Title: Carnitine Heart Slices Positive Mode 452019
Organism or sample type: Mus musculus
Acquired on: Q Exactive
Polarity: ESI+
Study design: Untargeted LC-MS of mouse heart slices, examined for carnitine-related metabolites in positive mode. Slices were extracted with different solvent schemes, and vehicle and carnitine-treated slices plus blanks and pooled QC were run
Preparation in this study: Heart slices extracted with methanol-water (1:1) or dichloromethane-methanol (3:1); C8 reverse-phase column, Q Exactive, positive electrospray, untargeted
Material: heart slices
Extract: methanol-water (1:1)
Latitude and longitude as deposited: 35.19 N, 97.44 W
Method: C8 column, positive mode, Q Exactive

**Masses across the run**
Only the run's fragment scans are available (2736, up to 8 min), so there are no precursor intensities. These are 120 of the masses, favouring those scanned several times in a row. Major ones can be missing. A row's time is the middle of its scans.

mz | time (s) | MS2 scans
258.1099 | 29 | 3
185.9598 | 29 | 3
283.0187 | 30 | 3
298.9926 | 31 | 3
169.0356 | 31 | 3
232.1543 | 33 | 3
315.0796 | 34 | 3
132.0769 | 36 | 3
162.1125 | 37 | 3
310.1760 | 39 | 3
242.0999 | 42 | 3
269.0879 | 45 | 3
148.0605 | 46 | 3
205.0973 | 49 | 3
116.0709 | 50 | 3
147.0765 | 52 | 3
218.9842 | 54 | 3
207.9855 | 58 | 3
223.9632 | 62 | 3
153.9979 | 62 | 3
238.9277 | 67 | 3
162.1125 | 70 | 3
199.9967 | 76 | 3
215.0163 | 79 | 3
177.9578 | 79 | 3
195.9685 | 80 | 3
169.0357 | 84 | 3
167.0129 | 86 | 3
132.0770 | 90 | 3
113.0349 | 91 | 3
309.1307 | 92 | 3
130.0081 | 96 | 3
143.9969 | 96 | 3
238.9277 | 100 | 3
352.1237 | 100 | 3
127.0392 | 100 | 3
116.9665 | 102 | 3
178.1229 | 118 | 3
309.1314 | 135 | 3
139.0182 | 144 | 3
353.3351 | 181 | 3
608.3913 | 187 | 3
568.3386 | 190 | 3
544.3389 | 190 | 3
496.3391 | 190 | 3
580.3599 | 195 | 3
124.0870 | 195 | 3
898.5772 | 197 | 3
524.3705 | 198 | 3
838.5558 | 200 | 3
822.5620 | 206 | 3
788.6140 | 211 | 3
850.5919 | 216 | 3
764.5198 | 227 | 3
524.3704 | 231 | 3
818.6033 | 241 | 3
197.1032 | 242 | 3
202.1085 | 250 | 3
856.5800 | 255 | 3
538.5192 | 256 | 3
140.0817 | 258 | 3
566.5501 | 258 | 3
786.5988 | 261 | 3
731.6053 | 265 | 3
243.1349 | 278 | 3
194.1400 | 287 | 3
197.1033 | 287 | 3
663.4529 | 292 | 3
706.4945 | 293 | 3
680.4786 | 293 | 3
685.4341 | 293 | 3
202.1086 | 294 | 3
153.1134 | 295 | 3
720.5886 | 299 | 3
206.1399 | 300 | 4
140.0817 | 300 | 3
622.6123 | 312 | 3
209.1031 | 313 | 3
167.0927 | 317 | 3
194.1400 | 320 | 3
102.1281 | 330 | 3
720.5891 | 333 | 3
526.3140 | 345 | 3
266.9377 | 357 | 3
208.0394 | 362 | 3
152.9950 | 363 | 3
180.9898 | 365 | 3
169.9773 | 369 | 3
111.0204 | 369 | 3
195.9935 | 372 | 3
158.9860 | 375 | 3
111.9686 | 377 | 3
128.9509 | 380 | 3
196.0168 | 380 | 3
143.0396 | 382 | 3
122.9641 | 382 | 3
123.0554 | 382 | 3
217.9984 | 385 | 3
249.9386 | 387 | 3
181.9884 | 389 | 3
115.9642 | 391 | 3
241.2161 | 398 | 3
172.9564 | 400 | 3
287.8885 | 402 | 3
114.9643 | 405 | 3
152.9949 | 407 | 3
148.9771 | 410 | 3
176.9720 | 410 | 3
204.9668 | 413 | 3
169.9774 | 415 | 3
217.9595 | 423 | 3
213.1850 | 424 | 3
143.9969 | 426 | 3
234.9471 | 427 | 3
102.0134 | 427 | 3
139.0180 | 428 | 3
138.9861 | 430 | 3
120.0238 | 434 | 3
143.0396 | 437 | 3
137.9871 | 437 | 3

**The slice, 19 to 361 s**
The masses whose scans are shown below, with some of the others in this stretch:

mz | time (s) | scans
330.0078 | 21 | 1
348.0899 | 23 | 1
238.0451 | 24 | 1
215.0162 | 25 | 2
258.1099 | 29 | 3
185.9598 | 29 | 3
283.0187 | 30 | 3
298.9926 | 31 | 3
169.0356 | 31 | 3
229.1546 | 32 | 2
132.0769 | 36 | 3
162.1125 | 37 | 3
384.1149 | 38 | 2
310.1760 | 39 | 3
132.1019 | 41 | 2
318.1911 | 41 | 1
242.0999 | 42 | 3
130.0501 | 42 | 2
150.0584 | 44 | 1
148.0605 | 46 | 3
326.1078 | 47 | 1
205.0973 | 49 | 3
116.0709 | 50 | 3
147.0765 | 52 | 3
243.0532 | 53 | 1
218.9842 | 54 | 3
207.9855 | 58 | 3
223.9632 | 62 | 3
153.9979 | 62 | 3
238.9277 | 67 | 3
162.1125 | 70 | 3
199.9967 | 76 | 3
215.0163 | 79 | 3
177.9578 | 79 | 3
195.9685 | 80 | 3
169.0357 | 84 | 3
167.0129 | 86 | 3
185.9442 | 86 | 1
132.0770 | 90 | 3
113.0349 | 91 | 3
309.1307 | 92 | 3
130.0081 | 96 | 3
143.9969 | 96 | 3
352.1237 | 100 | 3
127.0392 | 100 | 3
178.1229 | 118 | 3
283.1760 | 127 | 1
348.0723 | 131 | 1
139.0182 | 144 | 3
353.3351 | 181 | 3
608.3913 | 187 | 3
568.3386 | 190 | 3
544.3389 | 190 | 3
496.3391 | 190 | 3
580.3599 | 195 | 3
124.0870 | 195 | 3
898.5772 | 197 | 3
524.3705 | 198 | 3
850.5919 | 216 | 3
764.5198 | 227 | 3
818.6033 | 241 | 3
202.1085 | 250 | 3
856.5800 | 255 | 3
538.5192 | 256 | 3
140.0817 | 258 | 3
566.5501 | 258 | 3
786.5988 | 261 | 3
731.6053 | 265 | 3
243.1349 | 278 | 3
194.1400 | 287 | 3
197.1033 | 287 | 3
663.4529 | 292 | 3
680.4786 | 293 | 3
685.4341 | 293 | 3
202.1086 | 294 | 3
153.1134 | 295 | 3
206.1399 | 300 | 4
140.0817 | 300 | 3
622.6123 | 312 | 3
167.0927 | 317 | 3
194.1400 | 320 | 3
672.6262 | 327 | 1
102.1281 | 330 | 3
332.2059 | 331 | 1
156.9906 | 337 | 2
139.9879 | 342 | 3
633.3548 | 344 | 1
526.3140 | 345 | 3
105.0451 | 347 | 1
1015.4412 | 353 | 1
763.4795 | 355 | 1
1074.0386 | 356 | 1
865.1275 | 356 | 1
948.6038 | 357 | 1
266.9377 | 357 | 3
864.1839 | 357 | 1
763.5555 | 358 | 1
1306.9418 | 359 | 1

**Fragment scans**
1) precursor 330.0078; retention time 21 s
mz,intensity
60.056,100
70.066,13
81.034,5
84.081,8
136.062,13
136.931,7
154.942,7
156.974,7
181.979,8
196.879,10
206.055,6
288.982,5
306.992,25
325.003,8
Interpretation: Fragments with one fitting formula: 84.081 C5H10N+, 81.034 C5H5O+, 70.066 C4H8N+.

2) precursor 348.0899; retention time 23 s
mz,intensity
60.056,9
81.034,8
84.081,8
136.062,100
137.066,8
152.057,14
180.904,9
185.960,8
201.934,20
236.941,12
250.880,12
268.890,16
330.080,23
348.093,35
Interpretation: [M+Na]+ of C11H19NO10; best candidate, uncertain: N-Glycolylneuraminic acid, O=C(CO)NC1C(O)CC(O)(C(=O)O)OC1C(O)C(O)CO. Another ion of the same compound would help confirm this. (p = 0.54).
Peak formulas, by exact mass:
348.093 precursor
330.080 C11H17NNaO9+ (H2O lost)
152.057 C4H10NO5+ (C7H9NaO5 lost)
136.062 C4H10NO4+
84.081 C5H10N+
81.034 C5H5O+

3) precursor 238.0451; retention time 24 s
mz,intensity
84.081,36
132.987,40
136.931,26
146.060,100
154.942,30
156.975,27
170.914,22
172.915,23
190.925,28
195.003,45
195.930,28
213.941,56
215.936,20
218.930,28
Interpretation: Ion formula C5H14NNaO6P+; adduct and structure open. This scan alone may not settle the call. Much of the strong signal is not assigned to this ion.

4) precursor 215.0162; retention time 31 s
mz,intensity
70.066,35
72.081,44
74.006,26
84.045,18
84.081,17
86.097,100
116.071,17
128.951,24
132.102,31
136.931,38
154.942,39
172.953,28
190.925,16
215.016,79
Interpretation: Unassigned.

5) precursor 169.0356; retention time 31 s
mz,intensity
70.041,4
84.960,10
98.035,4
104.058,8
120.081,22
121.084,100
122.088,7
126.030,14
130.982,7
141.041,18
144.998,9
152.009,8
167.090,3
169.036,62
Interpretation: Tentative composition C5H5N4O3+. Much of the strong signal is not assigned to this ion.

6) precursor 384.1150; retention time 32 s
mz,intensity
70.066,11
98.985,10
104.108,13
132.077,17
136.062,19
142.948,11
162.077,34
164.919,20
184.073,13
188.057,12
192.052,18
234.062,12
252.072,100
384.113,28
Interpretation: [M+H]+ of C14H17N5O8, probably S-N6-succinyladenosine, O=C(O)CC(Nc1ncnc2c1ncn2C1OC(CO)C(O)C1O)C(=O)O. (p = 0.80). Likely class: Purine nucleosides.
Peak formulas, by exact mass:
384.113 precursor
234.062 C8H12NO7+ (C6H6N4O lost)
136.062 C5H6N5+ protonated adenine
132.077 C4H10N3O2+
70.066 C4H8N+
Possible structures for C14H17N5O8 [M+H]+ (probability):
S-N6-succinyladenosine, O=C(O)CC(Nc1ncnc2c1ncn2C1OC(CO)C(O)C1O)C(=O)O 80%
none of these 20%

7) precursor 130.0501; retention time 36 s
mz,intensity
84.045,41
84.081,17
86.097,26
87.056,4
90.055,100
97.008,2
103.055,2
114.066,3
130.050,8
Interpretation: Ion formula C5H8NO3+; adduct and structure open. (p = 0.99). Likely class: Carboxylic acids and derivatives.
Peak formulas, by exact mass:
130.050 precursor
84.045 C4H6NO+ (CH2O2 lost)

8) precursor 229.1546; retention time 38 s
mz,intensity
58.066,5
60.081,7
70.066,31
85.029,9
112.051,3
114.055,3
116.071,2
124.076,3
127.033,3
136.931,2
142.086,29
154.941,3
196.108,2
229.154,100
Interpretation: Ion formula C11H21N2O3+; adduct and structure open. (p = 0.99).
Peak formulas, by exact mass:
229.154 precursor
142.086 C7H12NO2+ (C4H9NO lost)
124.076 C7H10NO+ (C4H11NO2 lost)
116.071 C5H10NO2+ (C6H11NO lost)
114.055 C5H8NO2+ (C6H13NO lost)
85.029 C4H5O2+ (C7H16N2O lost)
70.066 C4H8N+ (C7H13NO3 lost)
60.081 C3H10N+ (C8H11NO3 lost)
58.066 C3H8N+ (C8H13NO3 lost)

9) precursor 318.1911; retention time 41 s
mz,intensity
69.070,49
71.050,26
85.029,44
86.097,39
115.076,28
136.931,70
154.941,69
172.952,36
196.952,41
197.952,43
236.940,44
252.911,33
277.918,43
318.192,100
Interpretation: acylcarnitine; CAR 8:1;O2; C15H27NO6; [M+H]+.
Peak formulas, by exact mass:
318.192 precursor
115.076 C6H11O2+
86.097 C5H12N+
85.029 C4H5O2+
71.050 C4H7O+
69.070 C5H9+

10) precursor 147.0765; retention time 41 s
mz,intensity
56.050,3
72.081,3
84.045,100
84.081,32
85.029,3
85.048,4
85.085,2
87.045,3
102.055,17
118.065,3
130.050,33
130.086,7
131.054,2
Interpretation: [M+H]+, C5H10N2O3, N=C(O)CCC(N)C(=O)O, Glutamine [level 2]. Belongs to Carboxylic acids and derivatives.
Peak formulas, by exact mass:
130.050 C5H8NO3+ (NH3 lost)
102.055 C4H8NO2+ (CH3NO lost)
85.029 C4H5O2+ (CH6N2O lost)
84.045 C4H6NO+ (CH5NO2 lost)
56.050 C3H6N+ (C2H5NO3 lost)

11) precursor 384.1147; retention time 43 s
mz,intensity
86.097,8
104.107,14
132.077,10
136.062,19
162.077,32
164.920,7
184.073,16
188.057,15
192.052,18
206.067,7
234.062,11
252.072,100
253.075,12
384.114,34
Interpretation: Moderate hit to S-N6-succinyladenosine, O=C(O)CC(Nc1ncnc2c1ncn2C1OC(CO)C(O)C1O)C(=O)O; C14H17N5O8 as [M+H]+. The formula is firmer than the structure. Class: Nucleosides, nucleotides, and analogues > Purine nucleosides.
Peak formulas, by exact mass:
384.114 precursor
136.062 C5H6N5+

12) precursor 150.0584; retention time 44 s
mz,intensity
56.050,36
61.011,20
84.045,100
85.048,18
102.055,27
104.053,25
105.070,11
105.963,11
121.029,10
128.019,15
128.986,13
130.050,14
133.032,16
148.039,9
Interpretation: Ion formula C5H12NO2S+; adduct and structure open. (p = 1.00). Likely class: Carboxylic acids and derivatives.
Peak formulas, by exact mass:
133.032 C5H9O2S+ (NH3 lost)
104.053 C4H10NS+ (CH2O2 lost)
102.055 C4H8NO2+ (CH4S lost)
84.045 C4H6NO+
61.011 C2H5S+ (C3H7NO2 lost)
56.050 C3H6N+ (C2H6O2S lost)

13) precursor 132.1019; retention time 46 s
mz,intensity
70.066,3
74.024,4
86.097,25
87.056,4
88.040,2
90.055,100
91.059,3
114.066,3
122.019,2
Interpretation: C6H14NO2+; most likely C6H13NO2 as [M+H]+. No structure assigned. (p = 0.98). Likely class: Carboxylic acids and derivatives.
Peak formulas, by exact mass:
90.055 C3H8NO2+ (C3H6 lost)
86.097 C5H12N+ (CH2O2 lost)
Possible structures for C6H13NO2 [M+H]+ (probability):
2-(propan-2-ylamino)propanoic acid, CC(C)NC(C)C(=O)O 6%
Leucine, CC(C)CC(N)C(=O)O 5%
none of these 89%

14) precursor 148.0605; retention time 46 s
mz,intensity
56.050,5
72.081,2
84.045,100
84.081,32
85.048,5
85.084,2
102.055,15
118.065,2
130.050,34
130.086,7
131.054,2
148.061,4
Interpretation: Best structure, with high confidence: glutamic acid, NC(CCC(=O)O)C(=O)O (C5H9NO4, [M+H]+). (p = 0.98). Likely class: Carboxylic acids and derivatives.
Peak formulas, by exact mass:
148.061 precursor
130.050 C5H8NO3+ (H2O lost)
102.055 C4H8NO2+ (CH2O2 lost)
84.045 C4H6NO+ (CH2O2 + H2O lost)
56.050 C3H6N+ (C2H4O4 lost)
Possible structures for C5H9NO4 [M+H]+ (probability):
glutamic acid, NC(CCC(=O)O)C(=O)O 98%
none of these 2%

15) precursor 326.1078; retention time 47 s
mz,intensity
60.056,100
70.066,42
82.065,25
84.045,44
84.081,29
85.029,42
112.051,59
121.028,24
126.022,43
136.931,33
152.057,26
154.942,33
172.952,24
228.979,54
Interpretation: Ion formula C11H20NO10+; adduct and structure open. This scan alone may not settle the call.

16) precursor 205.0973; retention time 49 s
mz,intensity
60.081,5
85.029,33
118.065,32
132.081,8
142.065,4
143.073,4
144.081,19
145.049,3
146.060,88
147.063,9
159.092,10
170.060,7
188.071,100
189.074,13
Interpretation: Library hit: Tryptophan; C11H12N2O2; [M+H]+; NC(Cc1c[nH]c2ccccc12)C(=O)O. Alternative with the same formula: O=C(O)CNCc1c[nH]c2ccccc12. Belongs to Indoles and derivatives.
Peak formulas, by exact mass:
188.071 C11H10NO2+ (NH3 lost)
170.060 C11H8NO+ (H2O + NH3 lost)
159.092 C10H11N2+ (CH2O2 lost)
146.060 C9H8NO+ (C2H5NO lost)
144.081 C10H10N+ (CH3NO2 lost)
142.065 C10H8N+ (CH5NO2 lost)
132.081 C9H10N+ (C2H3NO2 lost)
118.065 C8H8N+ (C3H5NO2 lost)

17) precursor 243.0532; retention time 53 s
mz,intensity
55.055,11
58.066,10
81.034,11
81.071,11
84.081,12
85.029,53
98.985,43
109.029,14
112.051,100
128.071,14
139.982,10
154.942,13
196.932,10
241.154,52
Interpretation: Elutes with scan 16, and together they fit one molecule, C11H12N2O2, as [M+H]+ there and [M+K]+ here. Without that clue: Fragments with one fitting formula: 112.051 C4H6N3O+, 109.029 C6H5O2+, 85.029 C4H5O2+, 84.081 C5H10N+, 81.071 C6H9+, 81.034 C5H5O+, 58.066 C3H8N+, 55.055 C4H7+.

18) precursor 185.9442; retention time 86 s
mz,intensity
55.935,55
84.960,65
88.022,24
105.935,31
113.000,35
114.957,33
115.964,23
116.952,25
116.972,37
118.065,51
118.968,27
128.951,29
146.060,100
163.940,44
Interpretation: No confident match or formula.

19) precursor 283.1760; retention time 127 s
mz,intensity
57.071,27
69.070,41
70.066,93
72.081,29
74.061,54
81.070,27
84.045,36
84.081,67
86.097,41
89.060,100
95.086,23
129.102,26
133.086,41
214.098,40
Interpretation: Tentative formulas, best first: C13H23N4O3+ 0.52. The first would be C13H22N4O3 as [M+H]+. If C13H23N4O3+: assigned ions: 129.102 C6H13N2O+, 95.086 C7H11+, 86.097 C5H12N+, 84.081 C5H10N+, 84.045 C4H6NO+, 81.070 C6H9+, 74.061 C3H8NO+, 72.081 C4H10N+, 70.066 C4H8N+, 69.070 C5H9+, 57.071 C4H9+.

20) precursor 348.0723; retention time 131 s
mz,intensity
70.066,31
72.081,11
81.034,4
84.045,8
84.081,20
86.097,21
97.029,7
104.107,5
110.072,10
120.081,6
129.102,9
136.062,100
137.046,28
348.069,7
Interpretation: Fragments with one fitting formula: 120.081 C8H10N+, 110.072 C5H8N3+, 97.029 C5H5O2+, 86.097 C5H12N+, 84.081 C5H10N+, 84.045 C4H6NO+, 72.081 C4H10N+, 70.066 C4H8N+. Often a marker: 84.081 (lysine or pipecolate immonium), 70.066 (proline immonium); isomers are possible.

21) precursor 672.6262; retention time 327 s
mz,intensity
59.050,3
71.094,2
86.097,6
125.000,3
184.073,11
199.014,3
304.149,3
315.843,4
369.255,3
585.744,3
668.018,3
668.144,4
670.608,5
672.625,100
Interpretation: Fragments with one fitting formula: 86.097 C5H12N+, 59.050 C3H7O+.

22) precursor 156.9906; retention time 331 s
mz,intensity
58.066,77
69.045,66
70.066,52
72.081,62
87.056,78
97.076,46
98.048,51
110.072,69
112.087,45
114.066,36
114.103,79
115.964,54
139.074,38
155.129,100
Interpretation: Unassigned.

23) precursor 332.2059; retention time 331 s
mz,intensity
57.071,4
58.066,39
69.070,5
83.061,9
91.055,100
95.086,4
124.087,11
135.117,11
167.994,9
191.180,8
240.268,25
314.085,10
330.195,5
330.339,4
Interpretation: Tentative formulas, best first: C16H30NO6+ 0.59. If C16H30NO6+: fragment formulas: 191.180 C14H23+, 135.117 C10H15+, 95.086 C7H11+, 91.055 C7H7+, 69.070 C5H9+, 58.066 C3H8N+, 57.071 C4H9+.

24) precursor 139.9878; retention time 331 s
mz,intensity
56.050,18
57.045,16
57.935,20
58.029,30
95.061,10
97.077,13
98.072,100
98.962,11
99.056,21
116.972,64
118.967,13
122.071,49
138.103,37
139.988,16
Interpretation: Likely inorganic or metal-containing ion. This scan alone may not settle the call. (p = 0.78)

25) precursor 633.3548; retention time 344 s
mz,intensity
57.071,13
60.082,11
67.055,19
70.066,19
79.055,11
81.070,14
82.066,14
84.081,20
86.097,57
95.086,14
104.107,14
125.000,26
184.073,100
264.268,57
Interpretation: Fragments with one fitting formula: 104.107 C5H14NO+, 95.086 C7H11+, 86.097 C5H12N+, 84.081 C5H10N+, 82.066 C5H8N+, 81.070 C6H9+, 79.055 C6H7+, 70.066 C4H8N+, 67.055 C5H7+, 60.082 C3H10N+, 57.071 C4H9+. Often a marker: 84.081 (lysine or pipecolate immonium), 70.066 (proline immonium); isomers are possible.

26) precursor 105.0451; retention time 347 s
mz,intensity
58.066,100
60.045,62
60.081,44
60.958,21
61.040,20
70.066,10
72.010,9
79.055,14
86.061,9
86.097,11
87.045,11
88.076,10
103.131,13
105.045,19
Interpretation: Tentative composition C6H5N2+. Another ion of the same compound would help confirm this. Much of the strong signal is not assigned to this ion.

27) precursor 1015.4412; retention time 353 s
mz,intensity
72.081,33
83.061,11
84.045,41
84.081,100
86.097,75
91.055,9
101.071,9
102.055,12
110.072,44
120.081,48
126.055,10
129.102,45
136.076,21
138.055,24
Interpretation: Fragments with one fitting formula: 126.055 C6H8NO2+, 120.081 C8H10N+, 110.072 C5H8N3+, 102.055 C4H8NO2+, 101.071 C4H9N2O+, 91.055 C7H7+, 86.097 C5H12N+, 84.081 C5H10N+, 84.045 C4H6NO+, 83.061 C4H7N2+, 72.081 C4H10N+. Often a marker: 120.081 (phenylalanine immonium), 110.072 (histidine immonium), 84.081 (lysine or pipecolate immonium); isomers are possible.

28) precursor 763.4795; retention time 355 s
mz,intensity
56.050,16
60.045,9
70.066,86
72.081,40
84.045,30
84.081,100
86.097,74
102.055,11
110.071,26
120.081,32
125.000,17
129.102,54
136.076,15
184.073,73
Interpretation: Fragments with one fitting formula: 120.081 C8H10N+, 110.071 C5H8N3+, 102.055 C4H8NO2+, 86.097 C5H12N+, 84.081 C5H10N+, 84.045 C4H6NO+, 72.081 C4H10N+, 70.066 C4H8N+, 60.045 C2H6NO+, 56.050 C3H6N+. Often a marker: 120.081 (phenylalanine immonium), 110.071 (histidine immonium), 84.081 (lysine or pipecolate immonium); isomers are possible.

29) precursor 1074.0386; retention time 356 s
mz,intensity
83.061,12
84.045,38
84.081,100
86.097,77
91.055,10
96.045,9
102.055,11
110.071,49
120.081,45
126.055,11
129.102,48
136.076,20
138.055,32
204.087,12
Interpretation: Fragments with one fitting formula: 120.081 C8H10N+, 110.071 C5H8N3+, 102.055 C4H8NO2+, 96.045 C5H6NO+, 91.055 C7H7+, 86.097 C5H12N+, 84.081 C5H10N+, 84.045 C4H6NO+, 83.061 C4H7N2+. Often a marker: 120.081 (phenylalanine immonium), 110.071 (histidine immonium), 84.081 (lysine or pipecolate immonium); isomers are possible.

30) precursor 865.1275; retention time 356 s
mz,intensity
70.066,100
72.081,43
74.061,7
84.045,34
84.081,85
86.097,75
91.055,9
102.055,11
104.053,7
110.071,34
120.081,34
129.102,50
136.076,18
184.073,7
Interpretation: Fragments with one fitting formula: 120.081 C8H10N+, 110.071 C5H8N3+, 102.055 C4H8NO2+, 91.055 C7H7+, 86.097 C5H12N+, 84.081 C5H10N+, 84.045 C4H6NO+, 74.061 C3H8NO+, 72.081 C4H10N+, 70.066 C4H8N+. Often a marker: 120.081 (phenylalanine immonium), 110.071 (histidine immonium), 84.081 (lysine or pipecolate immonium); isomers are possible.

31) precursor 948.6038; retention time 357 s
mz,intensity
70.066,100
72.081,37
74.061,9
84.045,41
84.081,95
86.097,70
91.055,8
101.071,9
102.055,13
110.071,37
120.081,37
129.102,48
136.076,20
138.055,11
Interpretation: Fragments with one fitting formula: 120.081 C8H10N+, 110.071 C5H8N3+, 102.055 C4H8NO2+, 101.071 C4H9N2O+, 91.055 C7H7+, 86.097 C5H12N+, 84.081 C5H10N+, 84.045 C4H6NO+, 74.061 C3H8NO+, 72.081 C4H10N+, 70.066 C4H8N+. Often a marker: 120.081 (phenylalanine immonium), 110.071 (histidine immonium), 84.081 (lysine or pipecolate immonium); isomers are possible.

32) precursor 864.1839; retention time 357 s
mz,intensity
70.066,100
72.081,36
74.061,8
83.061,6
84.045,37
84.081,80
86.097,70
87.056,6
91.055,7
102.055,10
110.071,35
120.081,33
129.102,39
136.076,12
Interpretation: Fragments with one fitting formula: 120.081 C8H10N+, 110.071 C5H8N3+, 102.055 C4H8NO2+, 91.055 C7H7+, 87.056 C3H7N2O+, 86.097 C5H12N+, 84.081 C5H10N+, 84.045 C4H6NO+, 83.061 C4H7N2+, 74.061 C3H8NO+, 72.081 C4H10N+, 70.066 C4H8N+. Often a marker: 120.081 (phenylalanine immonium), 110.071 (histidine immonium), 84.081 (lysine or pipecolate immonium); isomers are possible.

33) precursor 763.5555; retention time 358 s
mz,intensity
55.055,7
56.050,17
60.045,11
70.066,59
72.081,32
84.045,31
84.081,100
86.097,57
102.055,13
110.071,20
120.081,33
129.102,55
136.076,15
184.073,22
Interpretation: Fragments with one fitting formula: 120.081 C8H10N+, 110.071 C5H8N3+, 102.055 C4H8NO2+, 86.097 C5H12N+, 84.081 C5H10N+, 84.045 C4H6NO+, 72.081 C4H10N+, 70.066 C4H8N+, 60.045 C2H6NO+, 56.050 C3H6N+, 55.055 C4H7+. Often a marker: 120.081 (phenylalanine immonium), 110.071 (histidine immonium), 84.081 (lysine or pipecolate immonium); isomers are possible.

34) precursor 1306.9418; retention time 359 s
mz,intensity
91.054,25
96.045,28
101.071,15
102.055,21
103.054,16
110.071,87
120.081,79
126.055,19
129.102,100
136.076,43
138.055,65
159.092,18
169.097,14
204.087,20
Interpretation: Fragments with one fitting formula: 159.092 C10H11N2+, 126.055 C6H8NO2+, 120.081 C8H10N+, 110.071 C5H8N3+, 103.054 C8H7+, 102.055 C4H8NO2+, 101.071 C4H9N2O+, 96.045 C5H6NO+, 91.054 C7H7+. Often a marker: 159.092 (tryptophan immonium), 120.081 (phenylalanine immonium), 110.071 (histidine immonium); isomers are possible.

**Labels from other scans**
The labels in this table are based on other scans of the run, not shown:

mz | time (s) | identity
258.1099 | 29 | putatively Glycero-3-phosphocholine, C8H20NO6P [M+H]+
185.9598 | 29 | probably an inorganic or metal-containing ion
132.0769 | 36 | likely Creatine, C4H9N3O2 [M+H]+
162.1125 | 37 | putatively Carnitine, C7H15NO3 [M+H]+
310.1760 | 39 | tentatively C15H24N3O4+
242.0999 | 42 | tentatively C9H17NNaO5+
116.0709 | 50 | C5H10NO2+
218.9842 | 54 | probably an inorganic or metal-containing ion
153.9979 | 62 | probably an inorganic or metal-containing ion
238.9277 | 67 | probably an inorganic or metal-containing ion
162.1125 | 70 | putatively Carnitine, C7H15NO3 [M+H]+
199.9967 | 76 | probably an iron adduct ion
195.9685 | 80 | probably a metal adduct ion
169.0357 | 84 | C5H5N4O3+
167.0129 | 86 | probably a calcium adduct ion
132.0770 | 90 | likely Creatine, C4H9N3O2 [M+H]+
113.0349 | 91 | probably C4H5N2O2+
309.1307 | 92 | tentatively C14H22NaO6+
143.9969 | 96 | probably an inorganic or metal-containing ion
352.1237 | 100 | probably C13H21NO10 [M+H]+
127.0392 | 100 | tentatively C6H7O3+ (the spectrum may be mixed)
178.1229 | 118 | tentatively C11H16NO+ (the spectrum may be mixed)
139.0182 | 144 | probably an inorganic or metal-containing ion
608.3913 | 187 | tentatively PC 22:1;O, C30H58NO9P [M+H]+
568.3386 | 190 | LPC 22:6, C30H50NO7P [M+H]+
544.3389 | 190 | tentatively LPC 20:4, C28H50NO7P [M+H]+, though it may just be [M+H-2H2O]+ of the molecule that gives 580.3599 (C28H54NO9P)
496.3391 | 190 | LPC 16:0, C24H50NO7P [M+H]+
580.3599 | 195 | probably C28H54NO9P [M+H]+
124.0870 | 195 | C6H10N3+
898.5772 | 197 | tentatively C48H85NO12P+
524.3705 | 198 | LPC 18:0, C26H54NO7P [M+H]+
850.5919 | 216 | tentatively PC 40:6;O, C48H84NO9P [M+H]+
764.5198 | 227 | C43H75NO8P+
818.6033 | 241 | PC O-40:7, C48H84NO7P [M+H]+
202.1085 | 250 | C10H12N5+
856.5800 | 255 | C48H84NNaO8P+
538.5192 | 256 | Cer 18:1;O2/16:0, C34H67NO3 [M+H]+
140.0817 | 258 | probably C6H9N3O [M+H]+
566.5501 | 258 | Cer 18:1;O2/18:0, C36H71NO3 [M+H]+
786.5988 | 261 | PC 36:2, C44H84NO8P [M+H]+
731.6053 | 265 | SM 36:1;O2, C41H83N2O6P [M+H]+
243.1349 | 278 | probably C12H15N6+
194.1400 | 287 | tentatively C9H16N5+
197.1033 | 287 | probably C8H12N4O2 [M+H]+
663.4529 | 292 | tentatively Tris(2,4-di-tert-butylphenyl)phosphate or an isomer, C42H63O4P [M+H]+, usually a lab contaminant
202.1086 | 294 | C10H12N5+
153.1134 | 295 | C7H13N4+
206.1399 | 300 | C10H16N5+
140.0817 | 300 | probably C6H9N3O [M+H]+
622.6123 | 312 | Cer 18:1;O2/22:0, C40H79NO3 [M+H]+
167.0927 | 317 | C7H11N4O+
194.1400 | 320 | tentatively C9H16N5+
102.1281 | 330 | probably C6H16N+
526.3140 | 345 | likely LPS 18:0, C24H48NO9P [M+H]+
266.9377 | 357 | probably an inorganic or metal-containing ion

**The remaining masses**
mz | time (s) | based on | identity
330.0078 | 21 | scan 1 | no label
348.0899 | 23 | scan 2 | tentatively N-Glycolylneuraminic acid, C11H19NO10 [M+Na]+
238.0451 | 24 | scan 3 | probably C5H14NNaO6P+ (the spectrum may be mixed)
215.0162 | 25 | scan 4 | no label
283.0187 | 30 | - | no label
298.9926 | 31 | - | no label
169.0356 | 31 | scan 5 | tentatively C5H5N4O3+ (the spectrum may be mixed)
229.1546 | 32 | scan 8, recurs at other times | C11H21N2O3+ (perhaps background, or a peak's tail)
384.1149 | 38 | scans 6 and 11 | likely S-N6-succinyladenosine, C14H17N5O8 [M+H]+
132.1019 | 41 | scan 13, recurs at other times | probably C6H13NO2 [M+H]+ (perhaps background, or a peak's tail)
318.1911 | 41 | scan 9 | CAR 8:1;O2, C15H27NO6 [M+H]+
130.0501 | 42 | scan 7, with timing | probably [M+H-H2O]+ of the molecule that gives 148.0605 (glutamic acid)
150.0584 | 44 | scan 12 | C5H12NO2S+
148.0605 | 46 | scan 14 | glutamic acid, C5H9NO4 [M+H]+
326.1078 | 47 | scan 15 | probably C11H20NO10+
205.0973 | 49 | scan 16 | putatively Tryptophan or an isomer, C11H12N2O2 [M+H]+
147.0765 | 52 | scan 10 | putatively Glutamine, C5H10N2O3 [M+H]+
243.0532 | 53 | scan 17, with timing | probably [M+K]+ of the molecule that gives 205.0973 (putatively Tryptophan or an isomer)
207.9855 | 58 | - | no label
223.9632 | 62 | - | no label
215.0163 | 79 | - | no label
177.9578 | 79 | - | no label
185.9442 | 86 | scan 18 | no label
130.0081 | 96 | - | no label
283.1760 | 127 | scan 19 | no label
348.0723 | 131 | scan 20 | no label
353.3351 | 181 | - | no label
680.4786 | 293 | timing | probably [M+NH4]+ of the molecule that gives 663.4529 (tentatively Tris(2,4-di-tert-butylphenyl)phosphate or an isomer), usually a lab contaminant
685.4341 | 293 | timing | probably [M+Na]+ of the molecule that gives 663.4529 (tentatively Tris(2,4-di-tert-butylphenyl)phosphate or an isomer), usually a lab contaminant
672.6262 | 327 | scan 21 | no label
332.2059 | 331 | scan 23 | no label
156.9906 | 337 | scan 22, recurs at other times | no label (perhaps background, or a peak's tail)
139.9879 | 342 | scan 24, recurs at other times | probably an inorganic or metal-containing ion (perhaps background, or a peak's tail)
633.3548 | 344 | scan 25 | no label
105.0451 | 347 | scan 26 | tentatively C6H5N2+ (the spectrum may be mixed)
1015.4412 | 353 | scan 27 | no label
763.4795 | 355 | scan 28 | no label
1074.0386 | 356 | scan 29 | no label
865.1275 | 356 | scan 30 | no label
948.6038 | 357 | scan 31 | no label
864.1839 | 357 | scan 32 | no label
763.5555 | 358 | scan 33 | no label
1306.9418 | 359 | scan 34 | no label

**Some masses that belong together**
- At 46 s, 2 masses probably come from one molecule, glutamic acid (C5H9NO4): 148.0605 [M+H]+ and 130.0501 [M+H-H2O]+.
- At 49 s, 2 masses probably come from one molecule, putatively Tryptophan or an isomer (C11H12N2O2): 205.0973 [M+H]+ and 243.0532 [M+K]+.
- At 292 s, 3 masses probably come from one molecule, tentatively Tris(2,4-di-tert-butylphenyl)phosphate or an isomer (C42H63O4P), usually a lab contaminant: 663.4529 [M+H]+, 685.4341 [M+Na]+ and 680.4786 [M+NH4]+.